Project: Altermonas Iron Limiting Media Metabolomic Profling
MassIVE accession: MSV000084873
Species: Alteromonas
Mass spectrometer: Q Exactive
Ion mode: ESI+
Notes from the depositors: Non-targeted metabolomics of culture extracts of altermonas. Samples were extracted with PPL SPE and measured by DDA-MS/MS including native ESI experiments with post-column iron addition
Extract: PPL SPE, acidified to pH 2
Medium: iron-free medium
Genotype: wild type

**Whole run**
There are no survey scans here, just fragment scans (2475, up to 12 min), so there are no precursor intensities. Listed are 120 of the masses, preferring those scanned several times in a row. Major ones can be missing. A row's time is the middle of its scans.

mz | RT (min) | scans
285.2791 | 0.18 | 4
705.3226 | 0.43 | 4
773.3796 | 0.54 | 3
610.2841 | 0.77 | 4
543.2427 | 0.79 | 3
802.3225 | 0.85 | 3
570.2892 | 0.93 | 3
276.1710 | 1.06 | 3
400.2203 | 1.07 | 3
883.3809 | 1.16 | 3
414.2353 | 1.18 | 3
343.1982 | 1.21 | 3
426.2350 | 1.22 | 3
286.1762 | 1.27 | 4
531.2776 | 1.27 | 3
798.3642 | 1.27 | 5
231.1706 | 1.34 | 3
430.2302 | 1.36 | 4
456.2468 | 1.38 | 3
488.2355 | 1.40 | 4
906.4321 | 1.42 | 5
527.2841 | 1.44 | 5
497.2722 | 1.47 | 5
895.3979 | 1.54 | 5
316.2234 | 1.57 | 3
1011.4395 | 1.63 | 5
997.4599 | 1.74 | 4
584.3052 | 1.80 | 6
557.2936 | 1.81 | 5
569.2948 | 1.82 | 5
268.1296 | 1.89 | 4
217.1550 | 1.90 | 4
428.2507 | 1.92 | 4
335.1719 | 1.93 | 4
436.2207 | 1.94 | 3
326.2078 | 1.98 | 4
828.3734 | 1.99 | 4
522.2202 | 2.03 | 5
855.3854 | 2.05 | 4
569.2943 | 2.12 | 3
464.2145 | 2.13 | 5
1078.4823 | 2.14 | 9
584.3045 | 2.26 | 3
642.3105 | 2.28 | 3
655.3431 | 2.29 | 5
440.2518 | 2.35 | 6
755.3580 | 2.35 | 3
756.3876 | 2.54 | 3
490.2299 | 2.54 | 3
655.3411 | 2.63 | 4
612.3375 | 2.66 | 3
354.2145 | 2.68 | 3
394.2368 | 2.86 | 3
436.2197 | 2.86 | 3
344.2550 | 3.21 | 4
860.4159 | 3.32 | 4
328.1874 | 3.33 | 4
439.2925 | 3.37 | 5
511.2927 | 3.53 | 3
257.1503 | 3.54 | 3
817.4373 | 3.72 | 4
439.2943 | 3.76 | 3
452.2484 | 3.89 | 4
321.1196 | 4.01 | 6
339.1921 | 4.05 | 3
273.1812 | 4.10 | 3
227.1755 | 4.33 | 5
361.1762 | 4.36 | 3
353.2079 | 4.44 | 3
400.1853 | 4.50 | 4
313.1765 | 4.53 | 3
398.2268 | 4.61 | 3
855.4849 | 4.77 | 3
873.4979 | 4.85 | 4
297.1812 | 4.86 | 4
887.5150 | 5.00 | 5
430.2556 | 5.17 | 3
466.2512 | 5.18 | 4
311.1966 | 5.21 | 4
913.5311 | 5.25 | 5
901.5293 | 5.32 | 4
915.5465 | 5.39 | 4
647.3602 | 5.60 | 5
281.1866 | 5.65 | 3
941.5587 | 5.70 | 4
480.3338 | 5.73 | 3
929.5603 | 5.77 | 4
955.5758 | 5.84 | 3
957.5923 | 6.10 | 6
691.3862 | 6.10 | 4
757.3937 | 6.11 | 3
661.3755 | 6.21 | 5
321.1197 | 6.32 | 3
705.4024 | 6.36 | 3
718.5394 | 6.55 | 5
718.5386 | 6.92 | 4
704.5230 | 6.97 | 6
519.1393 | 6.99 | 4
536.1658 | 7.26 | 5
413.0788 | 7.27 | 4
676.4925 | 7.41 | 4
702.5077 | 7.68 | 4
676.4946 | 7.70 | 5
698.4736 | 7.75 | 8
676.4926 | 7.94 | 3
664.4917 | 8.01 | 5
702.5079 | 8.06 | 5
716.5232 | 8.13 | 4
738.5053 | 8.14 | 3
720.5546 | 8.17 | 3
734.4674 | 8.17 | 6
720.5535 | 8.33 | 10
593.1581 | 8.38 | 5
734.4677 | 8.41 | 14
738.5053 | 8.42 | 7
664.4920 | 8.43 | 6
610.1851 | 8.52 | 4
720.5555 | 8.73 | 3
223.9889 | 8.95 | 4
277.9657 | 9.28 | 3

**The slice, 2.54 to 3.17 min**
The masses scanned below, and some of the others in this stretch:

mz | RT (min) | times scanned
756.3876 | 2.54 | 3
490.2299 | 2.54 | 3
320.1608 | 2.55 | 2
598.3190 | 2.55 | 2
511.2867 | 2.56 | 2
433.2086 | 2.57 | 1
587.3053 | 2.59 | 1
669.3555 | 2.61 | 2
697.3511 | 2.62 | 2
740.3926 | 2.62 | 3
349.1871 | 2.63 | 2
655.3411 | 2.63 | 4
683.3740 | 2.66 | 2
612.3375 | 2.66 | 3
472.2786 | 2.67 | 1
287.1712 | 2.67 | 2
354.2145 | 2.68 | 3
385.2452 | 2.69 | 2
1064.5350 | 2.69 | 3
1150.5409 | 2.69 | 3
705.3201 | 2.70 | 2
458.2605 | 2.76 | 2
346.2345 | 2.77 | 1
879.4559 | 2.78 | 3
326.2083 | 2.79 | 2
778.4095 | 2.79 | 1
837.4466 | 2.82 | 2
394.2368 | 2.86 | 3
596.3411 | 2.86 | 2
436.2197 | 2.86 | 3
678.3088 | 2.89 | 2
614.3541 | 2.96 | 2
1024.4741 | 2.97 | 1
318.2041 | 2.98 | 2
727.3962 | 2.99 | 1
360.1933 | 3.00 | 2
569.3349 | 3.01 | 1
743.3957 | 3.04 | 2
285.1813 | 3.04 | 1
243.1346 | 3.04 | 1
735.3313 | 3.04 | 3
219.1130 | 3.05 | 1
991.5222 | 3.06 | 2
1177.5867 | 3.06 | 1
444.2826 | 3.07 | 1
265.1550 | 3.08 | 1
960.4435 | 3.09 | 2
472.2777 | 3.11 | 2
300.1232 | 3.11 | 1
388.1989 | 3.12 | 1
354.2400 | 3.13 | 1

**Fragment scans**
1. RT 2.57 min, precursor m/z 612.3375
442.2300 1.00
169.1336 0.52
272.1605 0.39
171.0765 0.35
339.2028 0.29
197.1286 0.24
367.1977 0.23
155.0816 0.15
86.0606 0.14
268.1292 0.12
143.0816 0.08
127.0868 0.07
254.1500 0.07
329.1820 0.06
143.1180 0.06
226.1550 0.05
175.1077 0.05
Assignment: Assigned ions: 442.2300 C19H32N5O7+, 272.1605 C12H22N3O4+, 169.1336 C9H17N2O+. Ion formula probably C27H46N7O9+.

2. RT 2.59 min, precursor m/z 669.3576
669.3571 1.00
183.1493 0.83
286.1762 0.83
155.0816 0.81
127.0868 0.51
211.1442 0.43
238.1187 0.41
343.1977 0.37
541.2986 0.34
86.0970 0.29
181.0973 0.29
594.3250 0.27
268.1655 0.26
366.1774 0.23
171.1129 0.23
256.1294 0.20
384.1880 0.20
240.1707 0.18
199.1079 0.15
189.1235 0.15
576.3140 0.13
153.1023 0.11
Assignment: Mass differences fit C2H5NO2 to 594.3250. Ion C29H49N8O10+, likely [M+H]+ of C29H48N8O10; structure open.
Possible structures for C29H48N8O10 [M+H]+ (probability):
- CC(C)CC(NC(=O)C1CCCN1C(=O)CNC(=O)C(NC(=O)C1CCCN1C(=O)CNC(=O)C(C)N)C(C)O)C(=O)NCC(=O)O (in silico), p=11%
- other, p=89%

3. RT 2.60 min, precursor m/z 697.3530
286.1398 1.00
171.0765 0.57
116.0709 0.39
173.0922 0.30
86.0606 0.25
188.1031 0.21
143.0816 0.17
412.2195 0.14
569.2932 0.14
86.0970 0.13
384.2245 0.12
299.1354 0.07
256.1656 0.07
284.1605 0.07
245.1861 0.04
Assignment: Assigned product ions: 286.1398 C12H20N3O5+, 173.0922 C7H13N2O3+, 171.0765 C7H11N2O3+, 116.0709 C5H10NO2+. Tentatively CC(C)CC(NC(=O)CNC(=O)C1CC(O)CN1C(=O)C(C)NC(=O)CN)C(=O)N1CC(O)CC1C(=O)NCC(=O)N1CCCC1C(=O)O or a related isomer (C30H48N8O11, [M+H]+).
Possible structures for C30H48N8O11 [M+H]+ (probability):
- CC(C)CC(NC(=O)CNC(=O)C1CC(O)CN1C(=O)C(C)NC(=O)CN)C(=O)N1CC(O)CC1C(=O)NCC(=O)N1CCCC1C(=O)O, p=11%
- other, p=89%

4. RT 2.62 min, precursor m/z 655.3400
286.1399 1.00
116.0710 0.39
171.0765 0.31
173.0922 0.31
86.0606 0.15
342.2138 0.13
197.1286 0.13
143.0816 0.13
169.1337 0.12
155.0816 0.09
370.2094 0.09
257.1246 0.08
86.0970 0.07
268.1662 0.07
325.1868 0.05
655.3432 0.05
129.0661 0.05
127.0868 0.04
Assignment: Ion C28H47N8O10+, likely [M+H]+ of C28H46N8O10; structure open.

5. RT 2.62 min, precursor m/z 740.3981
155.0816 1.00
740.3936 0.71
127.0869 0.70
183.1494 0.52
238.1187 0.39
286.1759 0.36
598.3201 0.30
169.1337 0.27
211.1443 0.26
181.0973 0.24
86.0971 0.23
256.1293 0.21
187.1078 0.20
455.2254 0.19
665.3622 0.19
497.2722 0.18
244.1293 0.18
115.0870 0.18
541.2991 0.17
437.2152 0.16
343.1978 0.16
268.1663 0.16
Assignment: By mass alone: 155.0816 C7H11N2O2+, 127.0869 C6H11N2O+, 115.0870 C5H11N2O+, 86.0971 C5H12N+. Often a marker: 86.0971 (leucine or isoleucine immonium); isomers are possible. No confident formula. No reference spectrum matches.

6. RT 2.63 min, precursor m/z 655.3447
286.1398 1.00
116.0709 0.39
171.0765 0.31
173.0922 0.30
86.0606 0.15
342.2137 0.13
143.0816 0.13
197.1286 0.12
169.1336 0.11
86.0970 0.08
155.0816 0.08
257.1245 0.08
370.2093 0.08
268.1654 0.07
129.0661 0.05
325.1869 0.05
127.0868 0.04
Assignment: Ion C28H47N8O10+, likely [M+H]+ of C28H46N8O10; structure open.

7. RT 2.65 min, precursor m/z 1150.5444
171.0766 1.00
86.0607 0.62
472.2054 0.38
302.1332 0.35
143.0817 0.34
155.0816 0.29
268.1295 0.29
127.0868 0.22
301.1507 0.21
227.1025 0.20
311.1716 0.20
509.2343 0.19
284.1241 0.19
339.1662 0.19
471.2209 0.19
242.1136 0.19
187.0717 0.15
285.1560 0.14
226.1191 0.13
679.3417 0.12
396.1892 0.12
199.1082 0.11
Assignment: By mass alone: 171.0766 C7H11N2O3+, 143.0817 C6H11N2O2+, 127.0868 C6H11N2O+, 86.0607 C4H8NO+. No confident formula. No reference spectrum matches.

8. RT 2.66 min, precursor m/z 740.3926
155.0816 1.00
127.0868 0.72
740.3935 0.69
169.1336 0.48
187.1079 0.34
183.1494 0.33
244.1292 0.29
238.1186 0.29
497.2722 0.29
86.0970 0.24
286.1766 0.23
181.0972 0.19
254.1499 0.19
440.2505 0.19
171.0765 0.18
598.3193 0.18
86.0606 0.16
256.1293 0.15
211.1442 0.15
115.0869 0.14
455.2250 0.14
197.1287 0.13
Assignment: By mass alone: 171.0765 C7H11N2O3+, 127.0868 C6H11N2O+, 115.0869 C5H11N2O+, 86.0970 C5H12N+, 86.0606 C4H8NO+. Often a marker: 86.0970 (leucine or isoleucine immonium); isomers are possible. No confident formula. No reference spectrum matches.

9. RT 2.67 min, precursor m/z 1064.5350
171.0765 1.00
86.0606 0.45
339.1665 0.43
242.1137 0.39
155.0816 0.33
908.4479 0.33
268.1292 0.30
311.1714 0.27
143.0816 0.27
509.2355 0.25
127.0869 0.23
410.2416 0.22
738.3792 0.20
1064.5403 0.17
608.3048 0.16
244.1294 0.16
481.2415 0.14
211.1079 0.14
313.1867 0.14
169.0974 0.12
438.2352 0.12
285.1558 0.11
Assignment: By mass alone: 171.0765 C7H11N2O3+, 169.0974 C8H13N2O2+, 143.0816 C6H11N2O2+, 127.0869 C6H11N2O+, 86.0606 C4H8NO+. No confident formula. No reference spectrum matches.

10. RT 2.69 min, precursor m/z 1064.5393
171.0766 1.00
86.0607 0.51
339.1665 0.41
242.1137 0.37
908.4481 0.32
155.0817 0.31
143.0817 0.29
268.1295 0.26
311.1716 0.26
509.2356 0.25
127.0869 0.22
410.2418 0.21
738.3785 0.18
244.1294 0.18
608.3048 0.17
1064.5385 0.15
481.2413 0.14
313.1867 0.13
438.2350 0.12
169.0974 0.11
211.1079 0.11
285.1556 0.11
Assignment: By mass alone: 171.0766 C7H11N2O3+, 155.0817 C7H11N2O2+, 143.0817 C6H11N2O2+, 127.0869 C6H11N2O+, 86.0607 C4H8NO+. No confident formula. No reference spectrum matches.

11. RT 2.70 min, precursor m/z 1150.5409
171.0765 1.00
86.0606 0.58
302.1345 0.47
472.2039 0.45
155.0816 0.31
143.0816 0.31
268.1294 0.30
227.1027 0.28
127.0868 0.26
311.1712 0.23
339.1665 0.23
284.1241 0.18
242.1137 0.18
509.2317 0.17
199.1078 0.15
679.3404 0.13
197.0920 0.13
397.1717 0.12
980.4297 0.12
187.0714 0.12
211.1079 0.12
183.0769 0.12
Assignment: By mass alone: 171.0765 C7H11N2O3+, 155.0816 C7H11N2O2+, 143.0816 C6H11N2O2+, 127.0868 C6H11N2O+, 86.0606 C4H8NO+. No confident formula. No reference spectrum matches.

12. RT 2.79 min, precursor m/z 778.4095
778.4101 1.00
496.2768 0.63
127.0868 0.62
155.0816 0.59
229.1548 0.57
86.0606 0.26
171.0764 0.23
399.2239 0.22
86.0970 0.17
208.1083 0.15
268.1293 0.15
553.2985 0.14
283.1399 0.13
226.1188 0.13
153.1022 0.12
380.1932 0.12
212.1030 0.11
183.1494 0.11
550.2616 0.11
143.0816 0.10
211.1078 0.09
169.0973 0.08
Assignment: Ion C35H56N9O11+, likely [M+H]+ of C35H55N9O11; structure open. Likely class: Polypeptides.

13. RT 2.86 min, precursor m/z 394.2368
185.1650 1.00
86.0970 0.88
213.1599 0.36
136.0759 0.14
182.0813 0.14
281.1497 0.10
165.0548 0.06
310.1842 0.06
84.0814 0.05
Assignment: Ion formula C25H32NO3+; adduct and structure open. Possibly formed in the source. Some main peaks are unassigned, so the spectrum may be mixed.

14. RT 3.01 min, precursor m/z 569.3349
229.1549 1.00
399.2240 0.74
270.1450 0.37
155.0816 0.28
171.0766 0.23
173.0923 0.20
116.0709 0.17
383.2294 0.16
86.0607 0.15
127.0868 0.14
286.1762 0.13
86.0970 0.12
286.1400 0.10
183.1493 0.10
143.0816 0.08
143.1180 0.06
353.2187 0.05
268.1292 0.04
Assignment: By mass alone: 173.0923 C7H13N2O3+, 171.0766 C7H11N2O3+, 155.0816 C7H11N2O2+, 116.0709 C5H10NO2+, 86.0607 C4H8NO+. Ranked ion formulas (unconfirmed): C31H45N4O6+, score 0.08. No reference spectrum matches.

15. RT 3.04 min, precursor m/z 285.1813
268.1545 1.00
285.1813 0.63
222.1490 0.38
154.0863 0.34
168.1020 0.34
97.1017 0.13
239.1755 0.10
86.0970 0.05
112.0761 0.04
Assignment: Ion C14H25N2O4+, likely [M+H]+ of C14H24N2O4; structure open. Likely class: Carboxylic acids and derivatives.

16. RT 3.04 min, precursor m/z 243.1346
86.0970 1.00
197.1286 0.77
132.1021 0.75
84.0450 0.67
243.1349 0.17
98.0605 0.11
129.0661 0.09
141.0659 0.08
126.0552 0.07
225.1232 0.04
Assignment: Ion C11H19N2O4+, likely [M+H]+ of C11H18N2O4; structure open. Likely class: Carboxylic acids and derivatives.
Possible structures for C11H18N2O4 [M+H]+ (probability):
- 3-(5-butan-2-yl-3,6-dioxopiperazin-2-yl)propanoic acid, CCC(C)C1NC(=O)C(CCC(=O)O)NC1=O, p=7%
- PyroglutamylIsoleucine, CCC(C)C(NC(=O)C1CCC(=O)N1)C(=O)O, p=6%
- Pyroglutamylleucine, CC(C)CC(NC(=O)C1CCC(=O)N1)C(=O)O, p=5%
- other, p=82%

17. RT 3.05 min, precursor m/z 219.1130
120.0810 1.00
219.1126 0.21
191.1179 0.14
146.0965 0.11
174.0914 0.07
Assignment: Assigned ions: 191.1179 C11H15N2O+, 174.0914 C11H12NO+, 146.0965 C10H12N+, 120.0810 C8H10N+. Ion formula C12H15N2O2+; adduct and structure open.
Possible structures for C12H14N2O2 [M+H]+ (probability):
- Cyclo(L-Phe-Ala), CC1NC(=O)C(Cc2ccccc2)NC1=O, p=28%
- other, p=72%

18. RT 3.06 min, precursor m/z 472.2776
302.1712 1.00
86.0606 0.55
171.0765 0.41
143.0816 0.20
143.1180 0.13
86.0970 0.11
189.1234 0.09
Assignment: Fragments: 302.1712 C13H24N3O5+, 86.0606 C4H8NO+. Ion C21H38N5O7+, likely [M+H]+ of C21H37N5O7; structure open. Likely class: Carboxylic acids and derivatives.

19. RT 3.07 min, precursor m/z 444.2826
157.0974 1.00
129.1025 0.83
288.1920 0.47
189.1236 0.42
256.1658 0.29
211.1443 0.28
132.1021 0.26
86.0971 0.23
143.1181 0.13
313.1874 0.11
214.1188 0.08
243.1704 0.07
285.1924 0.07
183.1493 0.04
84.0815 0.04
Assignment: Ion C20H38N5O6+, likely [M+H]+ of C20H37N5O6; structure open.

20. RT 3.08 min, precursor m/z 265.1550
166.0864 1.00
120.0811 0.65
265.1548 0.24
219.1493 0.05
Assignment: Ion formula C14H21N2O3+; adduct and structure open.

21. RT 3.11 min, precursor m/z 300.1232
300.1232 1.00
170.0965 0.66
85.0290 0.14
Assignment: Fragments: 170.0965 C12H12N+, 85.0290 C4H5O2+. Ion formula C17H18NO4+; adduct and structure open.
Possible structures for C17H17NO4 [M+H]+ (probability):
- 2-(N-phenylanilino)pentanedioic acid, O=C(O)CCC(C(=O)O)N(c1ccccc1)c1ccccc1, p=10%
- other, p=90%

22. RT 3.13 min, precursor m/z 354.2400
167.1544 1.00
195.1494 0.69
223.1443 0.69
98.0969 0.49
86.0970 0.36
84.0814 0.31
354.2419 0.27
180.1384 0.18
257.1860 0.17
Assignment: Ion C18H32N3O4+, likely [M+H]+ of C18H31N3O4; structure open.

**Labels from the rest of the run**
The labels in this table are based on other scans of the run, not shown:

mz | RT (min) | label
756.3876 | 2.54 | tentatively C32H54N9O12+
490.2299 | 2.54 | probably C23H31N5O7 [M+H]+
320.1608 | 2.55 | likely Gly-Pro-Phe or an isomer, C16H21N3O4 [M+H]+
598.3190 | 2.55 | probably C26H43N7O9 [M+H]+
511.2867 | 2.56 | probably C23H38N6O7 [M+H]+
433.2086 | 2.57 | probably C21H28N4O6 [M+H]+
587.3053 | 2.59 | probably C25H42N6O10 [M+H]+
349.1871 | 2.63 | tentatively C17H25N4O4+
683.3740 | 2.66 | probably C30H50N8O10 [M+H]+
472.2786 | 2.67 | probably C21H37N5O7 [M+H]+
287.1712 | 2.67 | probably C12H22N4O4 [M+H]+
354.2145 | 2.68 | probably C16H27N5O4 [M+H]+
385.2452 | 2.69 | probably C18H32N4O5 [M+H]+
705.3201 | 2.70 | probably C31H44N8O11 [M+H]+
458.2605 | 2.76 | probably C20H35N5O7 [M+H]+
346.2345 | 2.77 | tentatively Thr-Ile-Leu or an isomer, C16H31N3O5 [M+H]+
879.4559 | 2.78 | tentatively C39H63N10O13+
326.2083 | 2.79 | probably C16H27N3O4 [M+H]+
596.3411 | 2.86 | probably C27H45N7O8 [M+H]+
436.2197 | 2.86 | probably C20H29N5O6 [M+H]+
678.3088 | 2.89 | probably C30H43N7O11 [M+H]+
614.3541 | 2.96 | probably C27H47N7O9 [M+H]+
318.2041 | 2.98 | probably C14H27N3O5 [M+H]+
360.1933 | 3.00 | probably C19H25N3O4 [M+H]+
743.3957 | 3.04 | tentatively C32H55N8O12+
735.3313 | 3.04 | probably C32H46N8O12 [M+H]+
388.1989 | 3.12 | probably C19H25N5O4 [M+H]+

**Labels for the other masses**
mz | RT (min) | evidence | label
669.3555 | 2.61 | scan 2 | probably C29H48N8O10 [M+H]+
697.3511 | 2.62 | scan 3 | tentatively CC(C)CC(NC(=O)CNC(=O)C1CC(O)CN1C(=O)C(C)NC(=O)CN)C(=O)N1CC(O)CC1C(=O)NCC(=O)N1CCCC1C(=O)O or an isomer, C30H48N8O11 [M+H]+
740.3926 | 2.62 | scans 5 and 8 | unknown
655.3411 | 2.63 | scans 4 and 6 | probably C28H46N8O10 [M+H]+
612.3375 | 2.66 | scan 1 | tentatively C27H46N7O9+
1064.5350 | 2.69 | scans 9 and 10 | unknown
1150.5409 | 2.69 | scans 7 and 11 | unknown
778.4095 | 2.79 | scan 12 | probably C35H55N9O11 [M+H]+
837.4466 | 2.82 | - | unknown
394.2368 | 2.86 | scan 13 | probably C25H32NO3+ (the spectrum may be mixed)
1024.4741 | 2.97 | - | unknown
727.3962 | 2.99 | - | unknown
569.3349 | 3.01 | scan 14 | unknown
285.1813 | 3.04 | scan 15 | probably C14H24N2O4 [M+H]+
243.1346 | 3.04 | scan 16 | probably C11H18N2O4 [M+H]+
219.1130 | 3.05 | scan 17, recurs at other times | C12H15N2O2+ (perhaps background, or a peak's tail)
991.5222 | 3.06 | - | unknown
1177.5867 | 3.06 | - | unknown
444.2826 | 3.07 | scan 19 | probably C20H37N5O6 [M+H]+
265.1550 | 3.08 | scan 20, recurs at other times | C14H21N2O3+ (perhaps background, or a peak's tail)
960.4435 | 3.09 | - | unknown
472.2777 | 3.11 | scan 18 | probably C21H37N5O7 [M+H]+
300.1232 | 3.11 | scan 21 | C17H18NO4+
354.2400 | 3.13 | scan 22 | probably C18H31N3O4 [M+H]+